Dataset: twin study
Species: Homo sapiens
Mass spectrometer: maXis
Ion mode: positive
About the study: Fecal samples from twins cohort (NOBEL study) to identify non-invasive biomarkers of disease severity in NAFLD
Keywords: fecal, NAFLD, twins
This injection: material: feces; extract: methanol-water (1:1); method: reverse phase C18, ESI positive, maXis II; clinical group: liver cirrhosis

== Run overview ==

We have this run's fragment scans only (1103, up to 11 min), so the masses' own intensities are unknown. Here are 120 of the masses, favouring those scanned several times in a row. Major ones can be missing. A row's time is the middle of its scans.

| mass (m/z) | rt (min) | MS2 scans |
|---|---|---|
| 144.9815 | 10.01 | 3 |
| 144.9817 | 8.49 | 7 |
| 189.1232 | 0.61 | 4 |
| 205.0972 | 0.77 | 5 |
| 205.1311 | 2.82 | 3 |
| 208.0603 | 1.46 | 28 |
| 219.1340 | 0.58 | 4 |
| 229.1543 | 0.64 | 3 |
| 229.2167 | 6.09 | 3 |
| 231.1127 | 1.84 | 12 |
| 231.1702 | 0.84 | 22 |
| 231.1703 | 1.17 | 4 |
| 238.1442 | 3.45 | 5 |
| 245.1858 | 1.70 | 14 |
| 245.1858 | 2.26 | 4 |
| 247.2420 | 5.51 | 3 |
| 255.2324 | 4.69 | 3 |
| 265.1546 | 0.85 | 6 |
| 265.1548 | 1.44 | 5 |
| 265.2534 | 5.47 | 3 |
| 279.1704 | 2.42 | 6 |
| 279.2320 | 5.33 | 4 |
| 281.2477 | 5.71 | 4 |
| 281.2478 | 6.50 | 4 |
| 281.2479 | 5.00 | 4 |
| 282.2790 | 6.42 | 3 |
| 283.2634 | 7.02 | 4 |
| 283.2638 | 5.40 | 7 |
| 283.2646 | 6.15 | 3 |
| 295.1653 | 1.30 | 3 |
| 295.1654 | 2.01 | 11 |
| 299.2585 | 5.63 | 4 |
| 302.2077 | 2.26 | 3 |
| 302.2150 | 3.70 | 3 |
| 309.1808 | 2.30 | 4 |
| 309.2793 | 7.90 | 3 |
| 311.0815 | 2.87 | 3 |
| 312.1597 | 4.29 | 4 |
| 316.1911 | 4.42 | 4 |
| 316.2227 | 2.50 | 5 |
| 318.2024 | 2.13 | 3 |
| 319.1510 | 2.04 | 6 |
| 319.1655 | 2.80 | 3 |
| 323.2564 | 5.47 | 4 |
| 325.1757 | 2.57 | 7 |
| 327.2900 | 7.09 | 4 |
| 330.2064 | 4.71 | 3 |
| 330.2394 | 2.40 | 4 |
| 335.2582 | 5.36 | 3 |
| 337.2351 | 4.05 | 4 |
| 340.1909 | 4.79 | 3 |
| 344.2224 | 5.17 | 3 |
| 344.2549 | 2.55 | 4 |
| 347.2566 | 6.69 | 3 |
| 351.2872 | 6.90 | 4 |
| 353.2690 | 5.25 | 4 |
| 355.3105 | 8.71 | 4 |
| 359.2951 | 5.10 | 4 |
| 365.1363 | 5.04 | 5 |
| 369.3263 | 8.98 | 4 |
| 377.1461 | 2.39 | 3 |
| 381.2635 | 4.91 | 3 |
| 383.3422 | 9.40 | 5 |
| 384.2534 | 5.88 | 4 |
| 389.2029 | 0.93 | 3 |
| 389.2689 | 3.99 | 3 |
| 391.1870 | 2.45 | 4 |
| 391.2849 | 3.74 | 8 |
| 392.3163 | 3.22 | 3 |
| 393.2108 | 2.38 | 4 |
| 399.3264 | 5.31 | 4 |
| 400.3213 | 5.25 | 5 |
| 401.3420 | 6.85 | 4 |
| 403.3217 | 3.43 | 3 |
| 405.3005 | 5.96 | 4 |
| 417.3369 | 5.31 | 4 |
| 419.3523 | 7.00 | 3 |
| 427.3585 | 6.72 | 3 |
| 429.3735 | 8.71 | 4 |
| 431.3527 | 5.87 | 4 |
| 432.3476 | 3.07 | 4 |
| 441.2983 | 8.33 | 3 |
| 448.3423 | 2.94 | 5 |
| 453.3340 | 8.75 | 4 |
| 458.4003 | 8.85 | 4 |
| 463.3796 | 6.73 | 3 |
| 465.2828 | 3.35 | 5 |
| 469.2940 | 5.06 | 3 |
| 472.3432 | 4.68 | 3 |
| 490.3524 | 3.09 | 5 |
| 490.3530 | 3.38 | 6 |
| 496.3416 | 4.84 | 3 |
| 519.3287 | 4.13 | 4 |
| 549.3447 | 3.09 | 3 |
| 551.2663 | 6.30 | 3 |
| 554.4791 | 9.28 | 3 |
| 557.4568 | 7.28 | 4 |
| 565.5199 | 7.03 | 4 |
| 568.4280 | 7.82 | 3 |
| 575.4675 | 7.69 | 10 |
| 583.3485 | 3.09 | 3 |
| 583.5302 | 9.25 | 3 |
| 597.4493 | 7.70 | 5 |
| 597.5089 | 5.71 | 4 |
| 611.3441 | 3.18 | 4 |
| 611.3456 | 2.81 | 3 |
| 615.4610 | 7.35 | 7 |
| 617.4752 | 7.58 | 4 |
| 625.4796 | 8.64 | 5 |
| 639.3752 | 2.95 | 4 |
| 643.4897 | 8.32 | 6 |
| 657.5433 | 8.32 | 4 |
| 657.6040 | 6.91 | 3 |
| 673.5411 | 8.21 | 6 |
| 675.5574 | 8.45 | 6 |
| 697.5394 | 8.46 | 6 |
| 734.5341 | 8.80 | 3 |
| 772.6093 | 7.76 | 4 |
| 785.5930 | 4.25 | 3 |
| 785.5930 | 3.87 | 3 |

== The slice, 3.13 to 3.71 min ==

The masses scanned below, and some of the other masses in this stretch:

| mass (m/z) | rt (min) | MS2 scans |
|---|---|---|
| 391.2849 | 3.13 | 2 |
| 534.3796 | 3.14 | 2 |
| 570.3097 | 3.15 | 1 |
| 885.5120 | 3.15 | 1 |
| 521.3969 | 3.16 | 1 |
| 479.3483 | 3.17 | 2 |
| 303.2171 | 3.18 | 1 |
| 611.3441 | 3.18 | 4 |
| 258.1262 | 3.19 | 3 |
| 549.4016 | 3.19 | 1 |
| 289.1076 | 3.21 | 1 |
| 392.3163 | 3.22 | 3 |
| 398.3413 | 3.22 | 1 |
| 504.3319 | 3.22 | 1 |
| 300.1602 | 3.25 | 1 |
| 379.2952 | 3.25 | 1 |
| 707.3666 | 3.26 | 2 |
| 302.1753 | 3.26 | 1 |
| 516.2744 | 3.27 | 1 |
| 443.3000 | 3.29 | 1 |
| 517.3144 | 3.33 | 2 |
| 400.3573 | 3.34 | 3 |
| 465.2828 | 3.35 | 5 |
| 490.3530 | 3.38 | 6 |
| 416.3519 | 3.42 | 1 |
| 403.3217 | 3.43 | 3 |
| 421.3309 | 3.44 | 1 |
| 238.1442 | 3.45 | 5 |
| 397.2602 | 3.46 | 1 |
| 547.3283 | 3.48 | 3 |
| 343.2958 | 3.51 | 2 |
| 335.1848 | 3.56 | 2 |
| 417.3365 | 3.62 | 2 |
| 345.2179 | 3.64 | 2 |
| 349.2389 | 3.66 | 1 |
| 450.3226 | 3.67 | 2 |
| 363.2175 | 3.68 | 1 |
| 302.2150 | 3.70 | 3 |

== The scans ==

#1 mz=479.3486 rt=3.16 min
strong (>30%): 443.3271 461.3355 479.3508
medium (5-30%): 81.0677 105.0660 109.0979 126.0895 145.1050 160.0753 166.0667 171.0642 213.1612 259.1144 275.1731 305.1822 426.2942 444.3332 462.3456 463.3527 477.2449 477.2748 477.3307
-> Precursor loses H2O to 461.3355, 2 H2O to 443.3271. Formula candidates: C27H47N2O5+, score 0.49. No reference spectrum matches.

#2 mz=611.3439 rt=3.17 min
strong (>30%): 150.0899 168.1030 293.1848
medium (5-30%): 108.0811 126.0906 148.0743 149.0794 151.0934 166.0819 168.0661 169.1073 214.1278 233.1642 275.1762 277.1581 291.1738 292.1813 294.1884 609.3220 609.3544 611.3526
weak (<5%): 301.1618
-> C33H47N4O7+; most likely C33H46N4O7 as [M+H]+. No structure assigned. A better scan would help confirm this. Estimated probability 0.79.
Annotated peaks: 108.0811 C7H10N+ | 126.0906 C7H12NO+ | 166.0819 C4H12N3O4+ | 168.0661 C8H10NO3+ | 233.1642 C14H21N2O+ | 275.1762 C16H23N2O2+ | 277.1581 C20H21O+ | 291.1738 C21H23O+ | 293.1848 C16H25N2O3+

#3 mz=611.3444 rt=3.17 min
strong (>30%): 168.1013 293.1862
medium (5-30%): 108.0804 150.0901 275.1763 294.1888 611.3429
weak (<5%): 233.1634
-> Tentative composition C33H47N4O7+. Estimated probability 0.85.
Annotated peaks: 108.0804 C7H10N+ | 150.0901 C9H12NO+ | 168.1013 C9H14NO2+ | 233.1634 C14H21N2O+ | 275.1763 C16H23N2O2+ | 293.1862 C16H25N2O3+ | 611.3429 C33H47N4O7+ (precursor)

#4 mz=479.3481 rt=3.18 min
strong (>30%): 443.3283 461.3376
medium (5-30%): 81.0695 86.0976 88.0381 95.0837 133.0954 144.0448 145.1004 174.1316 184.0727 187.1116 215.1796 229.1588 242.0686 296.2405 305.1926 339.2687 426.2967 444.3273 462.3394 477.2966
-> Tentative composition C27H47N2O5+. Estimated probability 0.63.
Annotated peaks: 81.0695 C6H9+ | 88.0381 C3H6NO2+ | 144.0448 C9H6NO+ | 145.1004 C11H13+ | 187.1116 C13H15O+ | 215.1796 C16H23+ | 229.1588 C16H21O+ | 339.2687 C24H35O+ | 426.2967 C27H40NO3+ (2 H2O + NH3 lost) | 443.3283 C27H43N2O3+ (2 H2O lost) | 461.3376 C27H45N2O4+ (H2O lost)

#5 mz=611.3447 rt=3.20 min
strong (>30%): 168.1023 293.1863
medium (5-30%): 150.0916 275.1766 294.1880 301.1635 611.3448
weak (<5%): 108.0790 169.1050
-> Tentative composition C33H47N4O7+. Estimated probability 0.85.
Annotated peaks: 150.0916 C9H12NO+ | 168.1023 C9H14NO2+ | 293.1863 C16H25N2O3+ | 611.3448 C33H47N4O7+ (precursor)

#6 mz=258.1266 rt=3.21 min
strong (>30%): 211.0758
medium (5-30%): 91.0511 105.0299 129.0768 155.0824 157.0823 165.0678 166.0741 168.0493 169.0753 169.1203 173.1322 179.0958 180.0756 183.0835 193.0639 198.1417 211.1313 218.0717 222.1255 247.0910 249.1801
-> No confident formula. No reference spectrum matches.

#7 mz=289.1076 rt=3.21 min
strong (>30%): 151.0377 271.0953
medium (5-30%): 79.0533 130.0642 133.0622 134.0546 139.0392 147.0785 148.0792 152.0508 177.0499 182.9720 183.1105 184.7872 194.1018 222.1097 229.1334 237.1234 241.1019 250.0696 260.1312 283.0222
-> Tentative composition C16H17O5+. Some main peaks are unassigned, so the spectrum may be mixed.

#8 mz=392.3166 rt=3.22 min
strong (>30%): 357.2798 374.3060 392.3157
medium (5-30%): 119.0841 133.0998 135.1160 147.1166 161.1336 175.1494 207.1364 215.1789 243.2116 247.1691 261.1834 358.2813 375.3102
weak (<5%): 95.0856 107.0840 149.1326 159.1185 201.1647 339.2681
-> [M+H]+ of C24H41NO3; a weak lead is CC(CCC(=O)O)C1CCC2C3C(O)CC4CC(N)CCC4(C)C3CCC12C or something close to it. Estimated probability 0.50. Class: Steroids and steroid derivatives.
Chance of each structure for C24H41NO3 [M+H]+: 11% CC(CCC(=O)O)C1CCC2C3C(O)CC4CC(N)CCC4(C)C3CCC12C | 8% CC(CCC(=O)O)C1CCC2C3CCC4CC(N)CCC4(C)C3CC(O)C12C | 81% something else
Annotated peaks: 95.0856 C7H11+ | 133.0998 C10H13+ | 135.1160 C10H15+ | 147.1166 C11H15+ | 149.1326 C11H17+ | 207.1364 C13H19O2+ | 215.1789 C16H23+ | 243.2116 C18H27+ | 247.1691 C16H23O2+ | 261.1834 C17H25O2+ | 339.2681 C24H35O+ (2 H2O + NH3 lost) | 357.2798 C24H37O2+ (H2O + NH3 lost) | 374.3060 C24H40NO2+ (H2O lost) | 392.3157 C24H42NO3+ (precursor)

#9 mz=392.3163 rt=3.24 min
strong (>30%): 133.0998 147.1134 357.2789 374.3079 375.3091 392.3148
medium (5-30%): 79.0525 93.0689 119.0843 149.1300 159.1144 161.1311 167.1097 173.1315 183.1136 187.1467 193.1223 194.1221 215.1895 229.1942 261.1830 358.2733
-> C24H42NO3+; most likely C24H41NO3 as [M+H]+. No structure assigned.

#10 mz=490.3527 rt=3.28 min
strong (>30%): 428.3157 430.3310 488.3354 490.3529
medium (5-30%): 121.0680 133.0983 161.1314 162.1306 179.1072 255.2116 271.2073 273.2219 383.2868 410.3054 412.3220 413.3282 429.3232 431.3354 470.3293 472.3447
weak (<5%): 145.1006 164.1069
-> C29H48NO5+; most likely C29H47NO5 as [M+H]+. No structure assigned. Estimated probability 0.88.
Annotated peaks: 145.1006 C11H13+ | 161.1314 C12H17+ | 164.1069 C10H14NO+ | 179.1072 C11H15O2+ | 255.2116 C19H27+ | 273.2219 C19H29O+ | 410.3054 C27H40NO2+ | 412.3220 C27H42NO2+ (C2H6O3 lost) | 428.3157 C27H42NO3+ (C2H6O2 lost) | 429.3232 C27H43NO3+• | 430.3310 C27H44NO3+ (C2H4O2 lost) | 490.3529 C29H48NO5+ (precursor)

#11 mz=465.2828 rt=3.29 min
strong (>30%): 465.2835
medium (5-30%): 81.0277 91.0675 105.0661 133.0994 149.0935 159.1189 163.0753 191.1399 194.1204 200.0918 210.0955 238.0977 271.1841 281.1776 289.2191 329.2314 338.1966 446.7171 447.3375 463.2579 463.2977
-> Tentative composition C26H41O7+. A better scan would help confirm this. Some main peaks are unassigned, so the spectrum may be mixed.

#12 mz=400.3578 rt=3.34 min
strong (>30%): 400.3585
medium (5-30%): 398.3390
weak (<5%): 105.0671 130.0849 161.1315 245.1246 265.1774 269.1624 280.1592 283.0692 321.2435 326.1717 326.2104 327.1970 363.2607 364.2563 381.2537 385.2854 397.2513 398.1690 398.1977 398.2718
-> Tentative composition C27H46NO+. A better scan would help confirm this.

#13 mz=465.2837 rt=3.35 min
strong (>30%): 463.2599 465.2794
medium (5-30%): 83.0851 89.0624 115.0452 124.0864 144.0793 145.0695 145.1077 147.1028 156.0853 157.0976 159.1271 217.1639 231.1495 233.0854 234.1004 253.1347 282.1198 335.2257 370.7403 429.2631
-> Precursor loses 2 H2O to 429.2631. Small ions: 145.1077 C5H13N4O+, 83.0851 C6H11+. No confident formula. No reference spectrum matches.

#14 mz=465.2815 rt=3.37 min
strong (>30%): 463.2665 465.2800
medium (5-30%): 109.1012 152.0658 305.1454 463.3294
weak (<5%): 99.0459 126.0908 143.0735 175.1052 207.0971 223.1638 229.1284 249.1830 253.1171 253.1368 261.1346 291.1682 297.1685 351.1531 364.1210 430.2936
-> Tentative composition C26H41O7+. A better scan would help confirm this.

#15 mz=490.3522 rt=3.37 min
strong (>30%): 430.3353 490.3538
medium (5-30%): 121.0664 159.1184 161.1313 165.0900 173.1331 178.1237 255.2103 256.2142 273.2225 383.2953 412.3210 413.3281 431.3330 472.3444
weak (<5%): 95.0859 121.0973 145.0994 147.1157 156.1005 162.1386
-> The ion is C29H48NO5+. A better scan would help confirm this.

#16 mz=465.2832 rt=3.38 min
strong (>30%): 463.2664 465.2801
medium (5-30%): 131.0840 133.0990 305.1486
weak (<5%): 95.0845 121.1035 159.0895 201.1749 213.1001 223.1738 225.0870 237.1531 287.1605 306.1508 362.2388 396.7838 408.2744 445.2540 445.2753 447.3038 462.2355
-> Tentative composition C26H41O7+. A better scan would help confirm this.

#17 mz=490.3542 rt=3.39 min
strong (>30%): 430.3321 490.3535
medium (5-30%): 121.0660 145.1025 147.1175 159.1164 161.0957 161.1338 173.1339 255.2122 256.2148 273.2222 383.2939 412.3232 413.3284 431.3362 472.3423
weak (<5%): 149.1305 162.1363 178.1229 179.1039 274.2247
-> C29H48NO5+; most likely C29H47NO5 as [M+H]+. No structure assigned. A better scan would help confirm this. Estimated probability 0.86.
Chance of each structure for C29H47NO5 [M+H]+: 12% CC(=O)OC1CC(CO)CNC12OC1CC3C4CCC5CC(O)CCC5(C)C4CCC3(C)C1C2C (in silico) | 3% CC(=O)OC1CCC2(C)C(CCC3C2CCC2(C)C3CC3OC4(NCC(CO)CC4O)C(C)C32)C1 (in silico) | 85% something else
Annotated peaks: 159.1164 C12H15+ | 161.0957 C11H13O+ | 178.1229 C11H16NO+ | 273.2222 C19H29O+ | 383.2939 C26H39O2+ | 430.3321 C27H44NO3+ (C2H4O2 lost) | 472.3423 C29H46NO4+ (H2O lost) | 490.3535 C29H48NO5+ (precursor)

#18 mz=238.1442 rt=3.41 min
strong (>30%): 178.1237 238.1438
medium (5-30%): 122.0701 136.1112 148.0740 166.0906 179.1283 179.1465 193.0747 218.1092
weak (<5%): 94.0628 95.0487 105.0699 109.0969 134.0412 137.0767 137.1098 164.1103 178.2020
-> The ion is C13H20NO3+. A better scan would help confirm this.

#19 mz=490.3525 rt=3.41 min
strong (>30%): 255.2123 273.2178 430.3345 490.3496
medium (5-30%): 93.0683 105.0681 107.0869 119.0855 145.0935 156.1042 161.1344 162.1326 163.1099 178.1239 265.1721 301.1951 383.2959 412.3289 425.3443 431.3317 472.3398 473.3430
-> Tentative composition C29H48NO5+. A better scan would help confirm this.

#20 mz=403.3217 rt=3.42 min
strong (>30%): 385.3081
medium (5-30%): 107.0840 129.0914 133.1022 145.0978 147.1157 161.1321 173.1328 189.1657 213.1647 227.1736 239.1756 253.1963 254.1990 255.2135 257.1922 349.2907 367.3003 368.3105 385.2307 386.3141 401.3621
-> The ion is C26H43O3+.

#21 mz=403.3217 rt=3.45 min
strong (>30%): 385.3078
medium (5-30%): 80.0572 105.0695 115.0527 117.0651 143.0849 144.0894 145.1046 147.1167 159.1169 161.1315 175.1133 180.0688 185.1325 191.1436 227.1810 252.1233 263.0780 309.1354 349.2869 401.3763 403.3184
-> Tentative composition C26H43O3+.

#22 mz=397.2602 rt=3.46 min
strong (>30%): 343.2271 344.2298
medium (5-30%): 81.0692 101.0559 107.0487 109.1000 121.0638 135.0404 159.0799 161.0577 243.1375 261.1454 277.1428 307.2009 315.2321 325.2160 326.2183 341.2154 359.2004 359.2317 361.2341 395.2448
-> Precursor loses 3 H2O to 343.2271. Small ions: 81.0692 C6H9+. No confident formula. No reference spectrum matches.

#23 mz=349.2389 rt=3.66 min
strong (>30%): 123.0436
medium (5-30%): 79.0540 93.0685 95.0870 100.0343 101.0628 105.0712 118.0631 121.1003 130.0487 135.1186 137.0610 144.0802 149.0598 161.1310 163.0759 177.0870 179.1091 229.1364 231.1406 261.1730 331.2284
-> Small ions: 144.0802 C10H10N+, 121.1003 C9H13+, 79.0540 C6H7+. Formula candidates: C18H37O4S+, score 0.09. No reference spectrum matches.

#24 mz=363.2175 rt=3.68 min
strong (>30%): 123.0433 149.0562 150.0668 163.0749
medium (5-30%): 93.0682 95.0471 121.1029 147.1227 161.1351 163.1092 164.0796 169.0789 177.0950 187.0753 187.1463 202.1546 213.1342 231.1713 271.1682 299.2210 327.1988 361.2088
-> Tentative composition C21H31O5+.

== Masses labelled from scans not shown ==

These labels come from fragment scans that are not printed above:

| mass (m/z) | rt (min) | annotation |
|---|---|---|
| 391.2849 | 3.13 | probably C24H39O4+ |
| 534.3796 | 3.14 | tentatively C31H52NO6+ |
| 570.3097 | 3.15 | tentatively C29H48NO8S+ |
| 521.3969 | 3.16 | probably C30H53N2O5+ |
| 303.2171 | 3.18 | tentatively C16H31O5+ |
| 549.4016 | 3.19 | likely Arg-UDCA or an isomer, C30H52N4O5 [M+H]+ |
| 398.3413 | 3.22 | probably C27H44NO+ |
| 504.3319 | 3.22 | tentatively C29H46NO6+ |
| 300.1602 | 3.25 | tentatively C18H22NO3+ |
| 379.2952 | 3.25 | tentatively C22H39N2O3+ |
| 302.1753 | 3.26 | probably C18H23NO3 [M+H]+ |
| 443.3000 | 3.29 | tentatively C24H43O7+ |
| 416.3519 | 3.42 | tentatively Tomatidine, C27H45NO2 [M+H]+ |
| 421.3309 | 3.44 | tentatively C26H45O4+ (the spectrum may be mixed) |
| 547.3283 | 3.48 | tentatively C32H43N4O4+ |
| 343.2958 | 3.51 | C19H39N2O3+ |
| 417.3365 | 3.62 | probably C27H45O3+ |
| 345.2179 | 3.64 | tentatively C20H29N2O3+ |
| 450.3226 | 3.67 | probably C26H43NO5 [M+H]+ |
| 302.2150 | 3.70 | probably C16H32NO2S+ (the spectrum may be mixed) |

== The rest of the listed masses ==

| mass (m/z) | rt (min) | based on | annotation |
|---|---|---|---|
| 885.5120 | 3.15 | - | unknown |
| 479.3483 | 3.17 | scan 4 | tentatively C27H47N2O5+ |
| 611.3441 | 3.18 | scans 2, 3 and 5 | probably C33H46N4O7 [M+H]+ |
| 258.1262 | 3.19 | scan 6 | unknown |
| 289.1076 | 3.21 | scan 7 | tentatively C16H17O5+ (the spectrum may be mixed) |
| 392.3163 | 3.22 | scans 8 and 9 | tentatively CC(CCC(=O)O)C1CCC2C3C(O)CC4CC(N)CCC4(C)C3CCC12C or an isomer, C24H41NO3 [M+H]+ |
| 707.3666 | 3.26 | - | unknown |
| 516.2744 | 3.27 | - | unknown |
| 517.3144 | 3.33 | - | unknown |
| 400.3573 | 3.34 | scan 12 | tentatively C27H46NO+ |
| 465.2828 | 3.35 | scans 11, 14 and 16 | tentatively C26H41O7+ (the spectrum may be mixed) |
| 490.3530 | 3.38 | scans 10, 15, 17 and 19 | probably C29H47NO5 [M+H]+ |
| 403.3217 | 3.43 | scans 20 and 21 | probably C26H43O3+ |
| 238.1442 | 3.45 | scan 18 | probably C13H20NO3+ |
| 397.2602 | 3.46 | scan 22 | unknown |
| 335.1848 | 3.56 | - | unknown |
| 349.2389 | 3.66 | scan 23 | unknown |
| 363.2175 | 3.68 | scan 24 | tentatively C21H31O5+ |